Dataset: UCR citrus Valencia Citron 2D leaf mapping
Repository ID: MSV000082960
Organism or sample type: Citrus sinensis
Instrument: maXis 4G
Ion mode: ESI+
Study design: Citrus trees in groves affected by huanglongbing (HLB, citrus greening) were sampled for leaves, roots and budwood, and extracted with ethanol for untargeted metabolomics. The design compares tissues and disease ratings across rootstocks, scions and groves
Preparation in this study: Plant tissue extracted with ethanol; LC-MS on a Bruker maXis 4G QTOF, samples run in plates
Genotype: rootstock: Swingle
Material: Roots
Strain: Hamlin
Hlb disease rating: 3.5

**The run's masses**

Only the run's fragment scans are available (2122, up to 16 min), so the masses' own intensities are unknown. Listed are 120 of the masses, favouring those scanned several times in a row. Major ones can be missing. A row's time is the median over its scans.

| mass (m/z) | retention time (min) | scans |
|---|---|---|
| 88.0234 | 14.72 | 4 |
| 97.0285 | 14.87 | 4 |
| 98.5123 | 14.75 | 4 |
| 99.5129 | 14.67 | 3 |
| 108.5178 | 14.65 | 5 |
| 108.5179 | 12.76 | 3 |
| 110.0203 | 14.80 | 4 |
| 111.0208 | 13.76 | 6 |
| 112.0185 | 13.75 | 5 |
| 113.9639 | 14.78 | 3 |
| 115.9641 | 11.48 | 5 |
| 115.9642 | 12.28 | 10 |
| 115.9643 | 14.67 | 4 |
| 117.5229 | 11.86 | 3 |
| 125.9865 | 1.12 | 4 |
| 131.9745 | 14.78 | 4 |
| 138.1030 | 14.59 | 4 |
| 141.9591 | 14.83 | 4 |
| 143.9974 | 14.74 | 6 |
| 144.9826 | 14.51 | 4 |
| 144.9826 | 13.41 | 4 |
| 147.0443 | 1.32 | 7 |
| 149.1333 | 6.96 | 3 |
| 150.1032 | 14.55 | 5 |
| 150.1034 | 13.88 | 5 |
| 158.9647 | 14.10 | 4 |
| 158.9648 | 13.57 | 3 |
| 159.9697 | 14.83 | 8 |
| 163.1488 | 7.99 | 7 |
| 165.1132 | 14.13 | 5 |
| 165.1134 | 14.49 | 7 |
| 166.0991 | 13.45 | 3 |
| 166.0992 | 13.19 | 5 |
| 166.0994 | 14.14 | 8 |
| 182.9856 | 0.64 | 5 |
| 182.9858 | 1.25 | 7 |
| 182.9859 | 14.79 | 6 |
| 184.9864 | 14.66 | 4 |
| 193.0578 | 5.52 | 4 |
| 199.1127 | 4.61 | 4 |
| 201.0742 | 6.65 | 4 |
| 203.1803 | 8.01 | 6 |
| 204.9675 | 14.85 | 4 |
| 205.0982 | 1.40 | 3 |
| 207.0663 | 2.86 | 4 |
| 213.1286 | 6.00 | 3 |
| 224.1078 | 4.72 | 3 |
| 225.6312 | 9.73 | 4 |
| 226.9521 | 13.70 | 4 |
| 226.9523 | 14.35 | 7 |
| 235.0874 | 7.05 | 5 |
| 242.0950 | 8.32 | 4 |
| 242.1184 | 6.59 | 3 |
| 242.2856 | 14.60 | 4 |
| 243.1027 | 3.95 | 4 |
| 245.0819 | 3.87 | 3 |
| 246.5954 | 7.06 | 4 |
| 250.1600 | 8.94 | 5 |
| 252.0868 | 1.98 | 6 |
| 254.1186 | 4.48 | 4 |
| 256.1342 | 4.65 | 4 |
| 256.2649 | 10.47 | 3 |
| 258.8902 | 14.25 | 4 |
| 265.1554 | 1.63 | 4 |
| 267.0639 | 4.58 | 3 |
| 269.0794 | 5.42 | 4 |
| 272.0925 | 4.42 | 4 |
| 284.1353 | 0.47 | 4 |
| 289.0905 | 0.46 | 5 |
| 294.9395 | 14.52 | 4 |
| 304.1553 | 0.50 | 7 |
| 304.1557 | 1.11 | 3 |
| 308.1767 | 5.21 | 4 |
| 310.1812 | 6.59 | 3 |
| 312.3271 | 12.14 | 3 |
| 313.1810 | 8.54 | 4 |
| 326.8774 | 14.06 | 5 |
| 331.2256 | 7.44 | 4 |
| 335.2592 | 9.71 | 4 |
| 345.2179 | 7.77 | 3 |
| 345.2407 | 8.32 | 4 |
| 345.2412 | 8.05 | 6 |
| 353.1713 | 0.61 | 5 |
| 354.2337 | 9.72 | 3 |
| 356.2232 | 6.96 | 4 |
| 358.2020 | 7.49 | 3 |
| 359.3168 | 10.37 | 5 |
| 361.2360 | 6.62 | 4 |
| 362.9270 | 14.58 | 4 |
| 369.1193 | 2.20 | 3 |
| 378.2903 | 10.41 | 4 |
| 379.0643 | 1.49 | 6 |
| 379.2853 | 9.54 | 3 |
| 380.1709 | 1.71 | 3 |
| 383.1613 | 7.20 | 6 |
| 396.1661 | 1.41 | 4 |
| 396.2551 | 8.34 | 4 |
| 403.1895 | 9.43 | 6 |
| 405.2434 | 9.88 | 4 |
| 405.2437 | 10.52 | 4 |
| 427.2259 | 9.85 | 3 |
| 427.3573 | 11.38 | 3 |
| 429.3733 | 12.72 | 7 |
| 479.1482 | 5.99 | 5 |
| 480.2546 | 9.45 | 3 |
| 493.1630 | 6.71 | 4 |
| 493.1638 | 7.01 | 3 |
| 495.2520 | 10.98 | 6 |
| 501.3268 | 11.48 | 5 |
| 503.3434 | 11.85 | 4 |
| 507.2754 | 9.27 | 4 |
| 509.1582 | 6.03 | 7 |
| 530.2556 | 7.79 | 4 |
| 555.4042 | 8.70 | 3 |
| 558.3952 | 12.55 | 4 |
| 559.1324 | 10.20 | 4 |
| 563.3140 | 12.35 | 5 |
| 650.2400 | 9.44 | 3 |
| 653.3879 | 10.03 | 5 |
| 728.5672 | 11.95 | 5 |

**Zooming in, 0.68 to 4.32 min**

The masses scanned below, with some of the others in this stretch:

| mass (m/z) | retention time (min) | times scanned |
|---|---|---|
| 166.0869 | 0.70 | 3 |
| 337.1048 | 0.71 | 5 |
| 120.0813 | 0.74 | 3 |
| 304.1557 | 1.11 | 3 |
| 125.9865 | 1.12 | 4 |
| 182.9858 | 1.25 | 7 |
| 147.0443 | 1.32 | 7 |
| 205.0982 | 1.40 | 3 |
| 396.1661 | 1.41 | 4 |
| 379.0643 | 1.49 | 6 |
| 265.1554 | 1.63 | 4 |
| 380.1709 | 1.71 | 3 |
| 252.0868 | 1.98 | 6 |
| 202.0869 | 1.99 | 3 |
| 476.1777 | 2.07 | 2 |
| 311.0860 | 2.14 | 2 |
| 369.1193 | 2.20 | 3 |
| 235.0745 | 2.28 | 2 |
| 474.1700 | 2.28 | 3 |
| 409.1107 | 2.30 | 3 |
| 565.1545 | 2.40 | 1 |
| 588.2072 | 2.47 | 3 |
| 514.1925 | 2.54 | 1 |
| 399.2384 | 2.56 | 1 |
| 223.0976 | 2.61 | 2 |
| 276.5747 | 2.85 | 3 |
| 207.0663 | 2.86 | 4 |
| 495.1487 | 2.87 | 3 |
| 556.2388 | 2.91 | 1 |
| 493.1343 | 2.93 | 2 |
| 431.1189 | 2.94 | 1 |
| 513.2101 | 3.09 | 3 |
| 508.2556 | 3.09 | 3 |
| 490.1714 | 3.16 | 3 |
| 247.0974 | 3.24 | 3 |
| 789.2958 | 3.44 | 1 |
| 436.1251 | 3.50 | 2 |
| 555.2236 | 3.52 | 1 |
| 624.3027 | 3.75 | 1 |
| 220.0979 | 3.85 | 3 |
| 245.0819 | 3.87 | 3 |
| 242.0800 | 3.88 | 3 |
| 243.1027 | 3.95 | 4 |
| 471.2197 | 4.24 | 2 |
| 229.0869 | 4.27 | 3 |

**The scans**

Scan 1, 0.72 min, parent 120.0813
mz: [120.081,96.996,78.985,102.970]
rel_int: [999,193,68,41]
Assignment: Tentative composition C8H10N+.

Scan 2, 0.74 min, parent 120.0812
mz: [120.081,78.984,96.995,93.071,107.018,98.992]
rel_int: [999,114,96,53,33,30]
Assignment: Tentative composition C8H10N+. A better scan would help confirm this.

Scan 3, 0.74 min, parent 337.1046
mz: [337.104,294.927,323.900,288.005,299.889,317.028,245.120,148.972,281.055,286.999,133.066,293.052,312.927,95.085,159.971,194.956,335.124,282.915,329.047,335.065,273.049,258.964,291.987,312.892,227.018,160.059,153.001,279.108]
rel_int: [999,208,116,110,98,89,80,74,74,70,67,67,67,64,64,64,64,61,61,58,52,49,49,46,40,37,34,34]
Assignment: The ion is C18H18NaO5+. This ion alone may not settle the call.

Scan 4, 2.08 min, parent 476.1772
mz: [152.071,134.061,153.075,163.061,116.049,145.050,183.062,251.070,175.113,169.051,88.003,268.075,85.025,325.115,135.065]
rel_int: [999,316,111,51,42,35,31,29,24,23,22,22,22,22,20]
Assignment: The ion is C20H30NO12+. (p = 1.00).
Peak formulas, by exact mass: 163.061 = C6H11O5+ | 152.071 = C8H10NO2+ | 134.061 = C8H8NO+ | 116.049 = C8H6N+

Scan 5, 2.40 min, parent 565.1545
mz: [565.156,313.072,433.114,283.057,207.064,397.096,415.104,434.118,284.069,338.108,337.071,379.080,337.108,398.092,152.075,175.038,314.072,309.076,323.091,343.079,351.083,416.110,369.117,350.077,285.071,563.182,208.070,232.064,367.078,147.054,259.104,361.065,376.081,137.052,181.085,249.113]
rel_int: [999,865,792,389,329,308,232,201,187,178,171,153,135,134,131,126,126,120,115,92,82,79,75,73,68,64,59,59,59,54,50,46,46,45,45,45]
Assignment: Formula C26H28O14, ion [M+H]+. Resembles Isovitexin 2''-O-arabinoside (O=c1cc(-c2ccc(O)cc2)oc2cc(O)c(C3OC(CO)C(O)C(O)C3OC3OCC(O)C(O)C3O)c(O)c12) but not peak for peak; possibly an isomer. Alternative with the same formula: O=c1c(-c2ccc(O)cc2)coc2c(C3OC(CO)C(O)C(OC4OCC(O)C(O)C4O)C3O)c(O)cc(O)c12.
Peak formulas, by exact mass: 565.156 = precursor | 433.114 = C21H21O10+ loss of C5H8O4 | 397.096 = C14H21O13+ loss of C12H8O | 367.078 = C20H15O7+ loss of C6H14O7 | 351.083 = C20H15O6+ | 337.071 = C19H13O6+ | 323.091 = C19H15O5+ | 313.072 = C17H13O6+ | 309.076 = C18H13O5+

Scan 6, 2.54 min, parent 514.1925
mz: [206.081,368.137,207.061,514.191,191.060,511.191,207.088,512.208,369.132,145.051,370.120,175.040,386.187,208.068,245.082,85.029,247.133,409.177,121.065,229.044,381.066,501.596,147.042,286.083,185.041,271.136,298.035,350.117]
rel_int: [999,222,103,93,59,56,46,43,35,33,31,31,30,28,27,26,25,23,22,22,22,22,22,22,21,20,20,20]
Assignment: Likely formula C23H31NO12 ([M+H]+, ion C23H32NO12+). (p = 0.92).
Peak formulas, by exact mass: 514.191 = precursor | 368.137 = C17H22NO8+ loss of C6H10O4 | 206.081 = C11H12NO3+
Candidates for C23H31NO12 [M+H]+, with the chance of each: COc1cc(=O)n(C)c2c(OC3OC(COC4OC(C)C(O)C(O)C4O)C(O)C(O)C3O)cccc12 (in silico) 14% | none of these 86%

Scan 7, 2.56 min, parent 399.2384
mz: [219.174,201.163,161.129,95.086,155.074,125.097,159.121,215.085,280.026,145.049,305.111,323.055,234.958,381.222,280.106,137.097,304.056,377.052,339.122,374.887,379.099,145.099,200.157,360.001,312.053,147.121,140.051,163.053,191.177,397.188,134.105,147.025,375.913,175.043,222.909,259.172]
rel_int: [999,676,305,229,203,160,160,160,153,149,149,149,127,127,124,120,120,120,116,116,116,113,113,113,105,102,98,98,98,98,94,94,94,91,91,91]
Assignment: The ion is C21H35O7+. (p = 0.92).
Peak formulas, by exact mass: 219.174 = C15H23O+ loss of C6H12O6 | 215.085 = C17H11+ | 201.163 = C15H21+ loss of C6H14O7 | 163.053 = C13H7+ | 145.049 = C6H9O4+ | 137.097 = C9H13O+ | 125.097 = C8H13O+ | 95.086 = C7H11+

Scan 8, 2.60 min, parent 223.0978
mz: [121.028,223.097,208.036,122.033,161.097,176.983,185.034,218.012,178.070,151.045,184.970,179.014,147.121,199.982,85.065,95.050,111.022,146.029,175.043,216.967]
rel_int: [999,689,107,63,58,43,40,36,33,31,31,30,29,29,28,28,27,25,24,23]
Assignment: Likely formula C12H14O4 ([M+H]+, ion C12H15O4+). (p = 0.87). Likely class: Benzene and substituted derivatives. A better scan would help confirm this.
Peak formulas, by exact mass: 223.097 = precursor | 161.097 = C11H13O+ loss of CH2O3 | 121.028 = C7H5O2+ loss of C5H10O2

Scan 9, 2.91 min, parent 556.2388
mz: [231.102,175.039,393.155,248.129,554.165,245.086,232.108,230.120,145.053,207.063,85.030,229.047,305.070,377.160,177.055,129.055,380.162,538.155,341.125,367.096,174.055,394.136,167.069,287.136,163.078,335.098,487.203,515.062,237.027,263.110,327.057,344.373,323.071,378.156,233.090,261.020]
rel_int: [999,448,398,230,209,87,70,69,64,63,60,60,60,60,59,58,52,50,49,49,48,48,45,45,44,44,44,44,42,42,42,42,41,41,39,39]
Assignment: The ion is C26H38NO12+. (p = 0.94).
Peak formulas, by exact mass: 394.136 = C15H24NO11+ loss of C11H14O | 393.155 = C20H25O8+ loss of C6H13NO4 | 378.156 = C19H24NO7+ loss of C7H14O5 | 377.160 = C20H25O7+ loss of C6H13NO5 | 341.125 = C16H21O8+ | 335.098 = C13H19O10+ | 327.057 = C10H15O12+ | 305.070 = C8H17O12+ | 263.110 = C11H19O7+ | 248.129 = C14H18NO3+ | 245.086 = C7H17O9+ | 231.102 = C14H15O3+ | 229.047 = C13H9O4+ | 207.063 = C11H11O4+ | 177.055 = C10H9O3+ | 175.039 = C10H7O3+ | 174.055 = C10H8NO2+ | 167.069 = C9H11O3+ | 129.055 = C6H9O3+

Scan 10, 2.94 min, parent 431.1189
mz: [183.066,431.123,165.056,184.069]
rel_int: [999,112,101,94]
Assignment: Likely formula C18H22O12 ([M+H]+, ion C18H23O12+). (p = 0.93).
Peak formulas, by exact mass: 431.123 = precursor | 183.066 = C9H11O4+ | 165.056 = C9H9O3+

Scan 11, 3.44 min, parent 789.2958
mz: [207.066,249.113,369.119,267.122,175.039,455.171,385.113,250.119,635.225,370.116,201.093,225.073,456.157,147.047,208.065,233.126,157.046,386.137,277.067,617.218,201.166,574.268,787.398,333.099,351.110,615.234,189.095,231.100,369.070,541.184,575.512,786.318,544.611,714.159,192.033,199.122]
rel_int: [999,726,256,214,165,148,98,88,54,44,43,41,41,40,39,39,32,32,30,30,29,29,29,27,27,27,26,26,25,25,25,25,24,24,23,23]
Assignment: Likely formula C39H48O17 ([M+H]+, ion C39H49O17+). (p = 0.96). Likely class: Lignan glycosides.
Peak formulas, by exact mass: 455.171 = C25H27O8+ | 385.113 = C17H21O10+ | 369.119 = C17H21O9+ | 267.122 = C14H19O5+ | 249.113 = C14H17O4+ | 207.066 = C11H11O4+ | 175.039 = C10H7O3+
Candidates for C39H48O17 [M+H]+, with the chance of each: COc1cc(C=CC(=O)OCC2OC(OCC3C(CO)Cc4cc(OC)c(O)c(OC)c4C3c3cc(OC)c(O)c(OC)c3)C(O)C(O)C2O)cc(OC)c1O 48% | COc1cc(C=CC(=O)OCC2OC(OCC3C(Cc4cc(OC)c(O)c(OC)c4)COC3c3cc(OC)c(O)c(OC)c3)C(O)C(O)C2O)cc(OC)c1O 6% | COc1cc(C=CC(=O)OCC2OC(OCC3C(OC)Cc4cc(OC)c(O)c(OC)c4C3c3cc(OC)c(O)c(OC)c3)C(O)C(O)C2O)cc(OC)c1O 6% | none of these 40%

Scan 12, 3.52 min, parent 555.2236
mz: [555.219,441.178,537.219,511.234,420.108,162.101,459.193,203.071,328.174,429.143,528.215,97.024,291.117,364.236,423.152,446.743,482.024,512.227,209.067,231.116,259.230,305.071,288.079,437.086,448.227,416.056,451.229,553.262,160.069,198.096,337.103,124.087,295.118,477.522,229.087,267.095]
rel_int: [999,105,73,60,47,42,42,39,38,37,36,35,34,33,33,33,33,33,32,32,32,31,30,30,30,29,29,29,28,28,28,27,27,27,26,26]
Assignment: Tentative composition C28H36NaO10+. A better scan would help confirm this.

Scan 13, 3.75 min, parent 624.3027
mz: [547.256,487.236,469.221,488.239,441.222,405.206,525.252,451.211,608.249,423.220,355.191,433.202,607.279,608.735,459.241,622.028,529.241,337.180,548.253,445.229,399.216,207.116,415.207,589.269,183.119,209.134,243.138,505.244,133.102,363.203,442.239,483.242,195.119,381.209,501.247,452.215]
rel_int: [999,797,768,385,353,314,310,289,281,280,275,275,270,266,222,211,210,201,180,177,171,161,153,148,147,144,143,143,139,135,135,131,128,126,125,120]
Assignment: The ion is C31H46NO12+. (p = 0.99).
Peak formulas, by exact mass: 607.279 = C31H43O12+ loss of NH3 | 589.269 = C31H41O11+ loss of H2O + NH3 | 548.253 = C28H38NO10+ loss of C3H8O2 | 547.256 = C29H39O10+ loss of C2H7NO2 | 529.241 = C29H37O9+ | 525.252 = C30H37O8+ | 505.244 = C27H37O9+ loss of C4H9NO3 | 501.247 = C28H37O8+ loss of C3H9NO4 | 483.242 = C21H39O12+ loss of C10H7N | 445.229 = C18H37O12+ loss of C13H9N | 442.239 = C29H32NO3+ | 423.220 = C19H35O10+ | 415.207 = C24H31O6+ | 399.216 = C24H31O5+ | 363.203 = C17H31O8+ | 355.191 = C22H27O4+ | 337.180 = C22H25O3+ | 243.138 = C16H19O2+ | 209.134 = C16H17+ | 207.116 = C16H15+ | 133.102 = C10H13+

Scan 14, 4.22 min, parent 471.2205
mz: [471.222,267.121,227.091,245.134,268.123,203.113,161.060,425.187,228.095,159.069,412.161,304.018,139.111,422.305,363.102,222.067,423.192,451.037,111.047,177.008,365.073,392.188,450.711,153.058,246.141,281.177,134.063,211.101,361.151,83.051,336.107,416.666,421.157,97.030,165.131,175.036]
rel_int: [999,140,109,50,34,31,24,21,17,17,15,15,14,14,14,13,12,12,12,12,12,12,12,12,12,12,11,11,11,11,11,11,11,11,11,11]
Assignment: Tentative composition C21H36NaO10+. A better scan would help confirm this. (p = 0.85).
Peak formulas, by exact mass: 471.222 = precursor | 361.151 = C16H25O9+ loss of C5H11NaO | 175.036 = C8H8NaO3+ | 161.060 = C10H9O2+ | 139.111 = C9H15O+ | 97.030 = C5H5O2+

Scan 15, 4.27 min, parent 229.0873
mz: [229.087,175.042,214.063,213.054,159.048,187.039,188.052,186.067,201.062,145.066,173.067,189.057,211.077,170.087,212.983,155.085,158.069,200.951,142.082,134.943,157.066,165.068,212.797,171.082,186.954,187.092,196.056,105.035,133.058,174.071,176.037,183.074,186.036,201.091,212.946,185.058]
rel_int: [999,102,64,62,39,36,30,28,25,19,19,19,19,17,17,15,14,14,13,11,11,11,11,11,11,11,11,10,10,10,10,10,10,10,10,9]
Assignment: Tentative composition C14H13O3+.

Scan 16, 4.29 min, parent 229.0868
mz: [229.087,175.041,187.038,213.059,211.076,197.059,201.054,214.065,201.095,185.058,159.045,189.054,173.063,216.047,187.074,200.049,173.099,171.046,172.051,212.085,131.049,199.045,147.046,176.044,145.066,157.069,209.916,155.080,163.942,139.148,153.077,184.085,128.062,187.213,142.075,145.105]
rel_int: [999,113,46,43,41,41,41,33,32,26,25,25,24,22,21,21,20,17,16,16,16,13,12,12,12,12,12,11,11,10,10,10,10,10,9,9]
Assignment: The ion is C14H13O3+. A better scan would help confirm this.

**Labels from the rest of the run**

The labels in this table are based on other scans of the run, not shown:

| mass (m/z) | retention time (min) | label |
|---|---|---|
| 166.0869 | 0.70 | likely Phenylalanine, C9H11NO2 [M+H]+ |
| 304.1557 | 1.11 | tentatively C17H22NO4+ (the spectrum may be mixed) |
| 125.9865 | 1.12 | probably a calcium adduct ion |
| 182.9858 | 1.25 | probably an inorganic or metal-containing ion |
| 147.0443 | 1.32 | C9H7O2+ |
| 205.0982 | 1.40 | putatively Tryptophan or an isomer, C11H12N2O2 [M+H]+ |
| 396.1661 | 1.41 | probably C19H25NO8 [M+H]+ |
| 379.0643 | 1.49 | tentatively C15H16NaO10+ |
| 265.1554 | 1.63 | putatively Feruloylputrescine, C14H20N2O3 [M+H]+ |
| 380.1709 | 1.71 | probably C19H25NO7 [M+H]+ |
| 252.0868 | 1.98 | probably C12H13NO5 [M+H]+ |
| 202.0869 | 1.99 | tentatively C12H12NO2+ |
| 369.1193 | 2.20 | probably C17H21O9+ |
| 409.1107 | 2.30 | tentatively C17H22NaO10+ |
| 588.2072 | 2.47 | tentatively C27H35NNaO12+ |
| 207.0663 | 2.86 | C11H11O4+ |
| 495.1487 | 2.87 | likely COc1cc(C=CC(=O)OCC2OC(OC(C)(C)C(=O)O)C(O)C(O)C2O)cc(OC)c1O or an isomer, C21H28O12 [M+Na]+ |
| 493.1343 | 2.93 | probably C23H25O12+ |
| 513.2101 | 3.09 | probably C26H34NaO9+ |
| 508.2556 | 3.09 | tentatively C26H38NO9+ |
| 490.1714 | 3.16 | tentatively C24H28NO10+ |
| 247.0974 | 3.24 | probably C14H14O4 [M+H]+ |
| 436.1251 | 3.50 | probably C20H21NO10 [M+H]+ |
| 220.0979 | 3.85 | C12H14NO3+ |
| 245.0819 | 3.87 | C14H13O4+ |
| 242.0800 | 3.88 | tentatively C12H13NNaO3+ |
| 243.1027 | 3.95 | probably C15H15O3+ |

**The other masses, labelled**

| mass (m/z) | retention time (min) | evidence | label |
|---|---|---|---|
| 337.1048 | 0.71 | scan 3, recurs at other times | probably C18H18NaO5+ (perhaps background, or a peak's tail) |
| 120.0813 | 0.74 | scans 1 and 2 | tentatively C8H10N+ |
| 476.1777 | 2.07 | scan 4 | C20H30NO12+ |
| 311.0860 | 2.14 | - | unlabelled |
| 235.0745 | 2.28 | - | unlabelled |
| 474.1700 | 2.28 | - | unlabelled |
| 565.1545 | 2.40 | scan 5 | tentatively Isovitexin 2''-O-arabinoside or an isomer, C26H28O14 [M+H]+ |
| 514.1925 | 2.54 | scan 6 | probably C23H31NO12 [M+H]+ |
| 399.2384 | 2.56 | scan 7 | C21H35O7+ |
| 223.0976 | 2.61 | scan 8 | probably C12H14O4 [M+H]+ |
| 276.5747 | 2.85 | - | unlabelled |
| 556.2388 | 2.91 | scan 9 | C26H38NO12+ |
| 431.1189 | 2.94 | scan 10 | probably C18H22O12 [M+H]+ |
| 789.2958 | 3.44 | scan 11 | probably C39H48O17 [M+H]+ |
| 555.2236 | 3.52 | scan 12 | tentatively C28H36NaO10+ |
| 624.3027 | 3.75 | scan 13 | C31H46NO12+ |
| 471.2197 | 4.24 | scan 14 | tentatively C21H36NaO10+ |
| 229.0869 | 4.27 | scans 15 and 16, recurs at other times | tentatively C14H13O3+ (perhaps background, or a peak's tail) |